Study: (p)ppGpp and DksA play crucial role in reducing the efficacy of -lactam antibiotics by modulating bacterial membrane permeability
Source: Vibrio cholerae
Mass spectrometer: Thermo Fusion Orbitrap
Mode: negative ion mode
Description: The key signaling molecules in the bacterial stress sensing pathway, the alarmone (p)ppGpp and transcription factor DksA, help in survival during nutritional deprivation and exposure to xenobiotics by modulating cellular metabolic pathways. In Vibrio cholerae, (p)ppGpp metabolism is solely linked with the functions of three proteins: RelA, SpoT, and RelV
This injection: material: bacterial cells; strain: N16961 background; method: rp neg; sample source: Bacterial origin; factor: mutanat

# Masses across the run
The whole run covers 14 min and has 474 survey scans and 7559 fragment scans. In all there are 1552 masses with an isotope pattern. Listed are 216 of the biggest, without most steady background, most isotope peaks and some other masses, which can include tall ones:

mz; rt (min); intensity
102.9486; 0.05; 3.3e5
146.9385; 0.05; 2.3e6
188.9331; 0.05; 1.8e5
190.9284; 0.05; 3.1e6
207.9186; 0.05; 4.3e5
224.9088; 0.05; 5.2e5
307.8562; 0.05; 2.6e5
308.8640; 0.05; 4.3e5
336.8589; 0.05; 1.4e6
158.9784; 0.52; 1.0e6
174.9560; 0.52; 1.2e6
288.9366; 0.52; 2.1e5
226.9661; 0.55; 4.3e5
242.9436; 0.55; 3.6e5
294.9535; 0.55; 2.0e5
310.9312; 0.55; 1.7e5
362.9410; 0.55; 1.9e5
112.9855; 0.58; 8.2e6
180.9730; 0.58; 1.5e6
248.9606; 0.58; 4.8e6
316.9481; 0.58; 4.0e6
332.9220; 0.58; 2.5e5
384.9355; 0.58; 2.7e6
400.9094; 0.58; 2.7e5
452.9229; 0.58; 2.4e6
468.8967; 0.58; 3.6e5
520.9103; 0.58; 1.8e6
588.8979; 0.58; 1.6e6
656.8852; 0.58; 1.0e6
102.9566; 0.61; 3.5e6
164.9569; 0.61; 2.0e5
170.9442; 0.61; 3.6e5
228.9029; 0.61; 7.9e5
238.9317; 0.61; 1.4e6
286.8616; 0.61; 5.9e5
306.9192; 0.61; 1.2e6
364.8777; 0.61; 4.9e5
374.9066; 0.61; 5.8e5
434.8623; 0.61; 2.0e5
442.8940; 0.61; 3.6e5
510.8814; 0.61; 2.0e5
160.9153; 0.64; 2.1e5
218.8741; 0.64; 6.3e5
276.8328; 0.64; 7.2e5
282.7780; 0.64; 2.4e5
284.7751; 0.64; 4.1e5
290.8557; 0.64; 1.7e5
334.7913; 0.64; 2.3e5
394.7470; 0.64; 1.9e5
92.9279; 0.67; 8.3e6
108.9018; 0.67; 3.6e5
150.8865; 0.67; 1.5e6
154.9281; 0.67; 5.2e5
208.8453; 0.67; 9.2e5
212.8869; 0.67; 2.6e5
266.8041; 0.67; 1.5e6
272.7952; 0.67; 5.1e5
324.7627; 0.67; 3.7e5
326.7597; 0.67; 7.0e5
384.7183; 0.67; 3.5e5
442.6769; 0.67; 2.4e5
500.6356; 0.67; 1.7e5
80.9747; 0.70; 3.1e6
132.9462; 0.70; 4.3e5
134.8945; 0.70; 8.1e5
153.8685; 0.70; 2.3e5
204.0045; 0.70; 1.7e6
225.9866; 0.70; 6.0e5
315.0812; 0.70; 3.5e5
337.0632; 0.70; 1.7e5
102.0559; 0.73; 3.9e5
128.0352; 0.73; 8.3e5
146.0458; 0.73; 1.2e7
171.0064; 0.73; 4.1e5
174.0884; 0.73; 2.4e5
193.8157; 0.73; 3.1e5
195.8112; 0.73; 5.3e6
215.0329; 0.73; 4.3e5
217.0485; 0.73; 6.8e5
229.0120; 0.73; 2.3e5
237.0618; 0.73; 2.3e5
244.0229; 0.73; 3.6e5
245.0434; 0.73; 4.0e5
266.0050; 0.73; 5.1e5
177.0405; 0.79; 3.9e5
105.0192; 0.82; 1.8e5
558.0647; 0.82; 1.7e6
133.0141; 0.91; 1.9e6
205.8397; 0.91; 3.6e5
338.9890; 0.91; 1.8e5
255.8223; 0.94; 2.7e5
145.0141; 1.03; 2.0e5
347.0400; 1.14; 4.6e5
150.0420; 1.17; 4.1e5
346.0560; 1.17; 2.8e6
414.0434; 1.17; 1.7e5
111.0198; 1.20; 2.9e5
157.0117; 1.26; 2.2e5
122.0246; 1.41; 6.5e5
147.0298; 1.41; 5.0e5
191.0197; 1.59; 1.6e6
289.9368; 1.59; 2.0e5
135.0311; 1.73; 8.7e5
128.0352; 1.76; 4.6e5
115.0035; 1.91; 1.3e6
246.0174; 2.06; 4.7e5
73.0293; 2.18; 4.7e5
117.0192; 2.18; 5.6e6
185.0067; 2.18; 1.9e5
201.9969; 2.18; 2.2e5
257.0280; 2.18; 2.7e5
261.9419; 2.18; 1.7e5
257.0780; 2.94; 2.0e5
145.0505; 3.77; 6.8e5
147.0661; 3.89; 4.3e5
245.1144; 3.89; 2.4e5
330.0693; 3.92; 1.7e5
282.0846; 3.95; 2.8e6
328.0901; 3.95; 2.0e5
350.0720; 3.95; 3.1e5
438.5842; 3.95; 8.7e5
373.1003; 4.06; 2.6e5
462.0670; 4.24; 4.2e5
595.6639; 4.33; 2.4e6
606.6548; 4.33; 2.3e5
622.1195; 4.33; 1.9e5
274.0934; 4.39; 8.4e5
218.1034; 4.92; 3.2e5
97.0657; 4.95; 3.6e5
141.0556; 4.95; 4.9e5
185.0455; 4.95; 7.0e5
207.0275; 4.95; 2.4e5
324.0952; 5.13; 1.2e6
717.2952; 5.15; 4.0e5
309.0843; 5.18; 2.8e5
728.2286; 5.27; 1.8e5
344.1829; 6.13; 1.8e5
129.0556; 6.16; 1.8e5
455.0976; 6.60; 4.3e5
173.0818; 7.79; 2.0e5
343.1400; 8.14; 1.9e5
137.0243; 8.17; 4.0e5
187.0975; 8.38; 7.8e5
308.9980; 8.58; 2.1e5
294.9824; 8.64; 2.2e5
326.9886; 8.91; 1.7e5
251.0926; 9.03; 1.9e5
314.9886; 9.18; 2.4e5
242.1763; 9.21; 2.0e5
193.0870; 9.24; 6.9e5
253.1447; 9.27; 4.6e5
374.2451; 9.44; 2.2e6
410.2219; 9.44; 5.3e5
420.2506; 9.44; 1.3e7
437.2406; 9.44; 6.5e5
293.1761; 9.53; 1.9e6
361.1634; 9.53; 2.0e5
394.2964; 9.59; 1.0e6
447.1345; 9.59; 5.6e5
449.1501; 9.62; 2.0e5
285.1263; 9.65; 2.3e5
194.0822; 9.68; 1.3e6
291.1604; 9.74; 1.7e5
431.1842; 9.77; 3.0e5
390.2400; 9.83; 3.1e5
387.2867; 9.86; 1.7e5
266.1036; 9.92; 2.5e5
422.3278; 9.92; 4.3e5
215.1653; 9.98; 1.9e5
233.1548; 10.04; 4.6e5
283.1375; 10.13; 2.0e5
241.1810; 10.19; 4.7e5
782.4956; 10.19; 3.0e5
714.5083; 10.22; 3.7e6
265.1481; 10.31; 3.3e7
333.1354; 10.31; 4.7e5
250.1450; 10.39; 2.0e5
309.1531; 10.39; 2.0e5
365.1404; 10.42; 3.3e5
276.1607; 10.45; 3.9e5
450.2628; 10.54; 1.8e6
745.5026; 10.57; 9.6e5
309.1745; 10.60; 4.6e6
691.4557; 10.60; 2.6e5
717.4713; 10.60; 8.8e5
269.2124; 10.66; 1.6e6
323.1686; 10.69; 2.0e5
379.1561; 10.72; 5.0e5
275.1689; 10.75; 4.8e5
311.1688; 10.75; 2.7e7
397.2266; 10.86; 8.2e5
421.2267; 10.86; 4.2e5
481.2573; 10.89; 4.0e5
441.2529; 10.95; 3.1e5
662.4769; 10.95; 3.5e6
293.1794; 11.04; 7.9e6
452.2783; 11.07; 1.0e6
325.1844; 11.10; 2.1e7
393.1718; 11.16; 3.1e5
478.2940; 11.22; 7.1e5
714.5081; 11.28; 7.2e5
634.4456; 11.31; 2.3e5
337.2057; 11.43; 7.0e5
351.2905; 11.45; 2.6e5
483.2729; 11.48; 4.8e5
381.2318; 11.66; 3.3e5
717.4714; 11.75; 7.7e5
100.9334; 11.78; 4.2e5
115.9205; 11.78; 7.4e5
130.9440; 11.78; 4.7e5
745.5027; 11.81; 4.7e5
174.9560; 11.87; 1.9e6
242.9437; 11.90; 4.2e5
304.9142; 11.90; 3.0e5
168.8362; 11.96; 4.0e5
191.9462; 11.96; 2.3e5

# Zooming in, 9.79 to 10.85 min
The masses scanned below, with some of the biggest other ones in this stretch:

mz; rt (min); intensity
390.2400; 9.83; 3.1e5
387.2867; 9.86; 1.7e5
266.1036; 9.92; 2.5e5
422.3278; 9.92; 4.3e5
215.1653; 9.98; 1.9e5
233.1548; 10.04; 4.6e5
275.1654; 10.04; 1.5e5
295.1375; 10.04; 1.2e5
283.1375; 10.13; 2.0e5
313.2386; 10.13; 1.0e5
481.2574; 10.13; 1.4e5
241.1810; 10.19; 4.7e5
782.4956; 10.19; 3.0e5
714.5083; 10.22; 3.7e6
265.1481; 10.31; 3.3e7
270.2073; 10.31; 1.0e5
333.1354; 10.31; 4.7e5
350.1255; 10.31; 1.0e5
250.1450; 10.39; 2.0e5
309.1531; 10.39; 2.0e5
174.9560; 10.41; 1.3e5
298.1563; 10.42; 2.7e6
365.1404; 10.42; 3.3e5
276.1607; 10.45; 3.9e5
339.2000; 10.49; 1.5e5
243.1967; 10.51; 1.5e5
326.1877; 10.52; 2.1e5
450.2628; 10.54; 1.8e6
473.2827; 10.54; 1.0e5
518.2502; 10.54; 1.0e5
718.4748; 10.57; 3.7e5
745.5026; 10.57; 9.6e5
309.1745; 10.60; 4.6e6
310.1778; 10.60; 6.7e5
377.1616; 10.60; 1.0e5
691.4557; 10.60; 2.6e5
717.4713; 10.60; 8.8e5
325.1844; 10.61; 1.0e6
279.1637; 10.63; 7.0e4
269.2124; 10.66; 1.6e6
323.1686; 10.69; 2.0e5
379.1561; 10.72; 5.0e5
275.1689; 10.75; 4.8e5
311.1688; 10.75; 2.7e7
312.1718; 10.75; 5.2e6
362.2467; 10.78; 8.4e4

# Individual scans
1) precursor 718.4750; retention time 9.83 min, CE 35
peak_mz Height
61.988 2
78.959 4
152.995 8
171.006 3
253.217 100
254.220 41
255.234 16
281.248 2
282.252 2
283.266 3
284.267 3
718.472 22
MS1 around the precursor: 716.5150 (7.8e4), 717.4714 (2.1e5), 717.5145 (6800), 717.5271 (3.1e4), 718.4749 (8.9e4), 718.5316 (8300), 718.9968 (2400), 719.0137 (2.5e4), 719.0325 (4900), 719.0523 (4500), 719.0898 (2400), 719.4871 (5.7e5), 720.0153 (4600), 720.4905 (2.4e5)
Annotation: Ion formula probably C38H70O10P-.

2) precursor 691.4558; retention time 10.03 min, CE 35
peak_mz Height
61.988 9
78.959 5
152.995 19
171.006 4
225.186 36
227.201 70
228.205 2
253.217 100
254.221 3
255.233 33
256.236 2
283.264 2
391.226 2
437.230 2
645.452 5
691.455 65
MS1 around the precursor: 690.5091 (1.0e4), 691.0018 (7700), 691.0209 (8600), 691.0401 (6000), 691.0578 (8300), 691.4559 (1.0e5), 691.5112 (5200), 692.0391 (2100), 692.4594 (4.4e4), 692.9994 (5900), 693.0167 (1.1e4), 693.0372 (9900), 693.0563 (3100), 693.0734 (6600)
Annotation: Level 3: PG 30:1 | C36H69O10P | [M-H]-.
Annotated peaks:
  m/z 691.455 C36H68O10P- (precursor)
  m/z 255.233 C16H31O2-
  m/z 253.217 C16H29O2-
  m/z 227.201 C14H27O2-
  m/z 225.186 C14H25O2-
  m/z 171.006 C3H8O6P-
  m/z 152.995 C3H6O5P-
  m/z 78.959 O3P-

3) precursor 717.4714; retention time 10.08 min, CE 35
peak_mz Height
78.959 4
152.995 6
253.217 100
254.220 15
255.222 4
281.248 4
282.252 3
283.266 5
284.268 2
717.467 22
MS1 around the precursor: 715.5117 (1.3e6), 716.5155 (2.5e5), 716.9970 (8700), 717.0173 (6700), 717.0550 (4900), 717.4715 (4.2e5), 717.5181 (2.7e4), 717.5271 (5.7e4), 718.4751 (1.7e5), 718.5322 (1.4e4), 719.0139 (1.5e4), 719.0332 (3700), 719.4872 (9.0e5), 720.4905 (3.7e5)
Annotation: Level 3: PG 16:1_16:1 | C38H71O10P | [M-H]-.
Annotated peaks:
  m/z 717.467 C38H70O10P- (precursor)
  m/z 253.217 C16H29O2-
  m/z 152.995 C3H6O5P-

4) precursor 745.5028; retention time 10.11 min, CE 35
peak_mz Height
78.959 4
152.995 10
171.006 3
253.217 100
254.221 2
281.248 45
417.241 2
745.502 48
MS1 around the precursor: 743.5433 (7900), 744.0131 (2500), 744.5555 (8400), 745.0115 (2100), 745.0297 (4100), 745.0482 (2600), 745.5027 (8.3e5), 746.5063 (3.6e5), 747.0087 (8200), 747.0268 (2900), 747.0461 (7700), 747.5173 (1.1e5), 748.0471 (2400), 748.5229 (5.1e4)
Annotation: PG 16:1_18:1, C40H75O10P, [M-H]-; phosphatidylglycerol (or its isomer BMP) by its class-specific fragments.
Annotated peaks:
  m/z 745.502 C40H74O10P- (precursor)
  m/z 281.248 C18H33O2-
  m/z 253.217 C16H29O2-
  m/z 152.995 C3H6O5P-

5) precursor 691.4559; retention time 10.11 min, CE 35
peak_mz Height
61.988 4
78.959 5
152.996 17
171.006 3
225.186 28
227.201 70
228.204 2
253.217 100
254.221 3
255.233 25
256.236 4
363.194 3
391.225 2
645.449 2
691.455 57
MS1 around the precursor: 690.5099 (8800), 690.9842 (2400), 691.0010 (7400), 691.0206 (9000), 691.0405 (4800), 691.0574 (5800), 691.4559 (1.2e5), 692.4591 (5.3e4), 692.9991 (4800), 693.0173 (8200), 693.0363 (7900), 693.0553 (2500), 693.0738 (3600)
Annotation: PG 30:1, C36H69O10P, [M-H]-; phosphatidylglycerol (or its isomer BMP) by its class-specific fragments. Only the total of carbons and double bonds is known.
Annotated peaks:
  m/z 691.455 C36H68O10P- (precursor)
  m/z 255.233 C16H31O2-
  m/z 253.217 C16H29O2-
  m/z 227.201 C14H27O2-
  m/z 225.186 C14H25O2-
  m/z 152.996 C3H6O5P-
  m/z 78.959 O3P-

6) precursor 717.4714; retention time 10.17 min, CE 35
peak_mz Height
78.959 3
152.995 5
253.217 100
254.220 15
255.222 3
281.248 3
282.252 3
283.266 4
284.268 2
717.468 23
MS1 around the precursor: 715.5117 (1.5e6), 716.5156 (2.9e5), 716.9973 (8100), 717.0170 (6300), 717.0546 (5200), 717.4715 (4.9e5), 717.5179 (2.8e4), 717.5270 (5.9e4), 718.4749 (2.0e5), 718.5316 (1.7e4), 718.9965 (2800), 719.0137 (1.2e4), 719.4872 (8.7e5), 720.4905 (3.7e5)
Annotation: Level 3: PG 16:1_16:1 | C38H71O10P | [M-H]-. Chain lengths come from the fragments; sn-positions and double-bond positions are open.
Annotated peaks:
  m/z 717.468 C38H70O10P- (precursor)
  m/z 253.217 C16H29O2-
  m/z 152.995 C3H6O5P-

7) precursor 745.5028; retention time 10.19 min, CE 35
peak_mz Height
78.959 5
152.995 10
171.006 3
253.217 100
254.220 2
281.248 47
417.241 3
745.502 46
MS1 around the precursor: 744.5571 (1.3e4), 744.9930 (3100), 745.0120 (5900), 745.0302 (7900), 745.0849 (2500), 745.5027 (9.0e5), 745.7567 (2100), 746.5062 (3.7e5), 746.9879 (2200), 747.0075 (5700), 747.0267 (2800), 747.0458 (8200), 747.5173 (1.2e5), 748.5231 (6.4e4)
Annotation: [M-H]- of PG 16:1_18:1, C40H75O10P (rule-based lipid annotation).
Annotated peaks:
  m/z 745.502 C40H74O10P- (precursor)
  m/z 281.248 C18H33O2-
  m/z 253.217 C16H29O2-
  m/z 152.995 C3H6O5P-
  m/z 78.959 O3P-

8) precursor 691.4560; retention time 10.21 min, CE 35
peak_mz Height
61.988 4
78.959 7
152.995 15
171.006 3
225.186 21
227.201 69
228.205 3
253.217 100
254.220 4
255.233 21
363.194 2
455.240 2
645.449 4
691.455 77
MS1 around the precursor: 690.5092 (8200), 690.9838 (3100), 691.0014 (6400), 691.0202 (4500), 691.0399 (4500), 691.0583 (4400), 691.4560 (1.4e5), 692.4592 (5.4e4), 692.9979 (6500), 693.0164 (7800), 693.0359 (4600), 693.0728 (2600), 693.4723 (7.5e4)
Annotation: phosphatidylglycerol (or its isomer BMP); PG 14:0_16:1; C36H69O10P; [M-H]-. Chain lengths come from the fragments; sn-positions and double-bond positions are open.
Annotated peaks:
  m/z 691.455 C36H68O10P- (precursor)
  m/z 645.449 C35H66O8P-
  m/z 255.233 C16H31O2-
  m/z 253.217 C16H29O2-
  m/z 227.201 C14H27O2-
  m/z 225.186 C14H25O2-
  m/z 152.995 C3H6O5P-
  m/z 78.959 O3P-

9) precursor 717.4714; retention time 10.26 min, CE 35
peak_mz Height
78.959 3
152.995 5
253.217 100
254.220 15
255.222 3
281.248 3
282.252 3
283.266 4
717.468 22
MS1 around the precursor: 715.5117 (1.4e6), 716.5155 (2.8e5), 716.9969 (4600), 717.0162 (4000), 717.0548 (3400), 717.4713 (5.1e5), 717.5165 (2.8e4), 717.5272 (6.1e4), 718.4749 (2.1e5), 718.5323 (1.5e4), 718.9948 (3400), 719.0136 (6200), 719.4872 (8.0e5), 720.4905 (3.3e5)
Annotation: Fragments are those of a phosphatidylglycerol (or its isomer BMP). Mass fits PG 16:1_16:1, C38H71O10P, as [M-H]-. Double-bond positions are not determined.
Annotated peaks:
  m/z 717.468 C38H70O10P- (precursor)
  m/z 253.217 C16H29O2-
  m/z 152.995 C3H6O5P-

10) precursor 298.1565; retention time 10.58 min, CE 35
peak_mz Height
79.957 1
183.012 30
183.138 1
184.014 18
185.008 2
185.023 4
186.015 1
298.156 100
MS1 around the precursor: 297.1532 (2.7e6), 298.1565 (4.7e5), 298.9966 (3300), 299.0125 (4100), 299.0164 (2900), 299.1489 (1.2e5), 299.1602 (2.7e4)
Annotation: Ion C16H25O3S-, likely [M-H]- of C16H26O3S; structure open. The selected precursor is its M+1 isotope peak. Estimated probability 0.93.

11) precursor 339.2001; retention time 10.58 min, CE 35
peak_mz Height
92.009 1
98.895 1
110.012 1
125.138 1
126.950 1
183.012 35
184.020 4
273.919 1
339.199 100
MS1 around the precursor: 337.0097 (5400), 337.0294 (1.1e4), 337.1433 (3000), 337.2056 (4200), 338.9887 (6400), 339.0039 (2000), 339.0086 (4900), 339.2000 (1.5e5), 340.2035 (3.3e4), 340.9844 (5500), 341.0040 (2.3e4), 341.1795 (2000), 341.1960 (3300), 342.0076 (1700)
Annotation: Ion formula probably C19H31O3S-. Estimated probability 0.53.
Annotated peaks:
  m/z 339.199 C19H31O3S- (precursor)
  m/z 184.020 C8H8O3S-•
  m/z 183.012 C8H7O3S-
Candidates for C19H32O3S [M-H]-, with the chance of each:
  4-tridecan-3-ylbenzenesulfonic acid, CCCCCCCCCCC(CC)c1ccc(S(=O)(=O)O)cc1, p=0.11
  4-tridecylbenzenesulfonic acid, CCCCCCCCCCCCCc1ccc(S(=O)(=O)O)cc1, p=0.04
  something else, p=0.85

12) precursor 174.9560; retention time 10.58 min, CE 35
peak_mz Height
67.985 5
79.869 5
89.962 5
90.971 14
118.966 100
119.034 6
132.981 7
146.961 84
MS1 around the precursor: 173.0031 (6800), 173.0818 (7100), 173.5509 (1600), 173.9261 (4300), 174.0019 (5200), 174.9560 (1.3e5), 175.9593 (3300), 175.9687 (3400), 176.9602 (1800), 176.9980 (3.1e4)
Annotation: Probably not a sample metabolite as such: calcium adduct ion, CaC3H3O6-. Estimated probability 0.89.

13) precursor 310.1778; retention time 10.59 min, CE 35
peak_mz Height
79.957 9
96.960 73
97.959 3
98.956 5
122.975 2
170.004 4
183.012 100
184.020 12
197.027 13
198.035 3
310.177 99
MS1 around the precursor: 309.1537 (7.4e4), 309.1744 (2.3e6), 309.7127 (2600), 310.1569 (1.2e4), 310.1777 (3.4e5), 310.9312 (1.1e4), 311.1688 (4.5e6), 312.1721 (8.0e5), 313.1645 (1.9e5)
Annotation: The ion is C14H29O5S-. The selected precursor is its M+1 isotope peak.

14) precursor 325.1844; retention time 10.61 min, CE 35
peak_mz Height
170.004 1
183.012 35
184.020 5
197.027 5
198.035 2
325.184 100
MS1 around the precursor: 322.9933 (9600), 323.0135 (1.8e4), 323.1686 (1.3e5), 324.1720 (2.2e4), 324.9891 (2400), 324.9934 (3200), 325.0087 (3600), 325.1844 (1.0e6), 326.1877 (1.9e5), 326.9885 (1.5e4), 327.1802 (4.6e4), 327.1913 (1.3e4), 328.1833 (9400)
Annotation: Tentatively 4-dodecan-6-ylbenzenesulfonic acid, CCCCCCC(CCCCC)c1ccc(S(=O)(=O)O)cc1 or a related isomer (C18H30O3S, [M-H]-). Estimated probability 0.52.
Annotated peaks:
  m/z 325.184 C18H29O3S- (precursor)
  m/z 197.027 C9H9O3S-
  m/z 184.020 C8H8O3S-•
  m/z 183.012 C8H7O3S-

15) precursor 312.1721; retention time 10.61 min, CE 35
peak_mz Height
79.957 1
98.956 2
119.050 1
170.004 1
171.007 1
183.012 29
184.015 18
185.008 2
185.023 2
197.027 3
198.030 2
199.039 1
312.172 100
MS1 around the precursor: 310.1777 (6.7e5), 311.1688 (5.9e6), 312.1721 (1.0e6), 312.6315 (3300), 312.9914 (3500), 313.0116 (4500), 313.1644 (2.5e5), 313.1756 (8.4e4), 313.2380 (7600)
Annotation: Ion C17H27O3S-, likely [M-H]- of C17H28O3S; structure open. Estimated probability 0.93. Class: Benzene and substituted derivatives. The selected precursor is its M+1 isotope peak.

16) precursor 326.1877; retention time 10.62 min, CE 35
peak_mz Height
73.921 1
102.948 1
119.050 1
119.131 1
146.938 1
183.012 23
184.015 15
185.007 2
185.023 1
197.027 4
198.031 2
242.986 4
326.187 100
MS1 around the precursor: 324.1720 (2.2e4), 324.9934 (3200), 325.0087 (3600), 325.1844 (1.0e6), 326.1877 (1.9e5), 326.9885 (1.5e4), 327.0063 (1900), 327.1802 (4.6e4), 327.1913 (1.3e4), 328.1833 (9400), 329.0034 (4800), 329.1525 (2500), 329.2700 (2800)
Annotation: Ion C18H29O3S-, likely [M-H]- of C18H30O3S; structure open. Estimated probability 0.93. Class: Benzene and substituted derivatives. The selected precursor is its M+1 isotope peak.

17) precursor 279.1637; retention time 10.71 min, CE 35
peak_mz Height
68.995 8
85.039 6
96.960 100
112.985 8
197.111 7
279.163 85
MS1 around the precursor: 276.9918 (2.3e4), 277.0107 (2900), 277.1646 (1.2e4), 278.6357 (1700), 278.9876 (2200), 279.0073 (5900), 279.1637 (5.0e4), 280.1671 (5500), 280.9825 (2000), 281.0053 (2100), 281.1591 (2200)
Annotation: Ion C13H27O4S-, likely [M-H]- of C13H28O4S; structure open. Estimated probability 0.98. Class: Organic sulfuric acids and derivatives.
Annotated peaks:
  m/z 279.163 C13H27O4S- (precursor)
  m/z 96.960 HO4S-
Candidates for C13H28O4S [M-H]-, with the chance of each:
  tridecyl hydrogen sulfate, CCCCCCCCCCCCCOS(=O)(=O)O, p=0.21
  something else, p=0.79

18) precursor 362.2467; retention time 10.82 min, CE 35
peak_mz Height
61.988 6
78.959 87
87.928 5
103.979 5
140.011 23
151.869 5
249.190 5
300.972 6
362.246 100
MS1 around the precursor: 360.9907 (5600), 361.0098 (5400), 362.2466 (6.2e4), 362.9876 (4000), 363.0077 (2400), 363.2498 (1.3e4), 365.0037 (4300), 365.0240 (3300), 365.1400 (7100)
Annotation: The ion is C18H37NO4P-. Estimated probability 0.95.
Annotated peaks:
  m/z 362.246 C18H37NO4P- (precursor)
  m/z 140.011 C2H7NO4P-
  m/z 78.959 O3P-

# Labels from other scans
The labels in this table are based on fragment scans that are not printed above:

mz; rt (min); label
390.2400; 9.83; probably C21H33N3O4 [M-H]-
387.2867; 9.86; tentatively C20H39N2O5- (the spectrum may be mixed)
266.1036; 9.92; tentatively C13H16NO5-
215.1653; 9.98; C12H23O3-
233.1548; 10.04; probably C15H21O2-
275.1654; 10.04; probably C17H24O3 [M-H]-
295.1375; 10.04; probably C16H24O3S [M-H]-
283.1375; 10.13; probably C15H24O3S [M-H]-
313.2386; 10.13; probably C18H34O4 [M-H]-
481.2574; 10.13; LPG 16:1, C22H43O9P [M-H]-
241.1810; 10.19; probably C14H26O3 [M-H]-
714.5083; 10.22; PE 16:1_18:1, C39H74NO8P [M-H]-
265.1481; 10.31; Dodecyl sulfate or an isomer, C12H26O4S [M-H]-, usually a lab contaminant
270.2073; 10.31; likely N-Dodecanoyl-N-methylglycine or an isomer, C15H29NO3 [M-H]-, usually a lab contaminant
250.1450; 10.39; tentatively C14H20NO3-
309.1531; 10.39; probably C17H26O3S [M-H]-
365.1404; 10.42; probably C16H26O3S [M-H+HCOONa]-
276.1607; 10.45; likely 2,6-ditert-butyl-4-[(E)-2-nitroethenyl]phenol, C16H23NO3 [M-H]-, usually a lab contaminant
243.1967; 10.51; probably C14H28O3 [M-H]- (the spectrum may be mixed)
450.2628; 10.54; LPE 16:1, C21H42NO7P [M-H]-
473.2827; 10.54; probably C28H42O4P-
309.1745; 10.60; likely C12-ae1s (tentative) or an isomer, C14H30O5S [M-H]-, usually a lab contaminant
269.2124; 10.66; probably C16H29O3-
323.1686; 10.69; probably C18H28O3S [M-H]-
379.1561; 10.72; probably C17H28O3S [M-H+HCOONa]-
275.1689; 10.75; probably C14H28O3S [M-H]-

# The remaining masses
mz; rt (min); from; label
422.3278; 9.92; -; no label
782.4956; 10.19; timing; probably [M-H+HCOONa]- of the molecule that gives 714.5083 (PE 16:1_18:1)
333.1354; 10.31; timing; probably [M-H+HCOONa]- of the molecule that gives 265.1481 (Dodecyl sulfate or an isomer), usually a lab contaminant
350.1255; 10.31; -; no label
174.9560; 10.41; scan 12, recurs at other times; probably a calcium adduct ion (perhaps background, or a peak's tail)
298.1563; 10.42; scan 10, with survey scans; probably an isotope peak of 297.1532
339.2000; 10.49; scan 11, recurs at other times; tentatively C19H31O3S- (perhaps background, or a peak's tail)
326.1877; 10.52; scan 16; perhaps an isotope peak of C18H29O3S-
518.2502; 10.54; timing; probably [M-H+HCOONa]- of the molecule that gives 450.2628 (LPE 16:1)
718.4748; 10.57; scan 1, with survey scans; probably an isotope peak of 717.4713
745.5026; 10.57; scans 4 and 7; PG 16:1_18:1 or its isomer BMP, C40H75O10P [M-H]-
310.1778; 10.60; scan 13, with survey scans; probably an isotope peak of 309.1745
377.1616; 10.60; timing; probably [M-H+HCOONa]- of the molecule that gives 309.1745 (likely C12-ae1s (tentative) or an isomer), usually a lab contaminant
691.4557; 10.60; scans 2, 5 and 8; PG 30:1 or its isomer BMP, C36H69O10P [M-H]-
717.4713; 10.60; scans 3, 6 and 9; PG 16:1_16:1 or its isomer BMP, C38H71O10P [M-H]-
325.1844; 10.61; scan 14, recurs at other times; tentatively 4-dodecan-6-ylbenzenesulfonic acid or an isomer, C18H30O3S [M-H]-, usually a lab contaminant (perhaps background, or a peak's tail)
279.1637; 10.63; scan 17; probably C13H28O4S [M-H]-
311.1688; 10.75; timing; probably [M-H]- of the molecule that gives 379.1561 (C17H28O3S)
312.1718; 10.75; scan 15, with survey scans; probably an isotope peak of 311.1688
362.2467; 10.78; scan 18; C18H37NO4P-

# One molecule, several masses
- At 10.22 min, 2 masses probably come from one molecule, PE 16:1_18:1 (C39H74NO8P): 714.5083 [M-H]- and 782.4956 [M-H+HCOONa]-.
- At 10.31 min, 2 masses probably come from one molecule, Dodecyl sulfate or an isomer (C12H26O4S), usually a lab contaminant: 265.1481 [M-H]- and 333.1354 [M-H+HCOONa]-.
- At 10.54 min, 2 masses probably come from one molecule, LPE 16:1 (C21H42NO7P): 450.2628 [M-H]- and 518.2502 [M-H+HCOONa]-.
- At 10.60 min, 2 masses probably come from one molecule, likely C12-ae1s (tentative) or an isomer (C14H30O5S), usually a lab contaminant: 309.1745 [M-H]- and 377.1616 [M-H+HCOONa]-.
- At 10.72 min, 2 masses probably come from one molecule, C17H28O3S: 379.1561 [M-H+HCOONa]- and 311.1688 [M-H]-.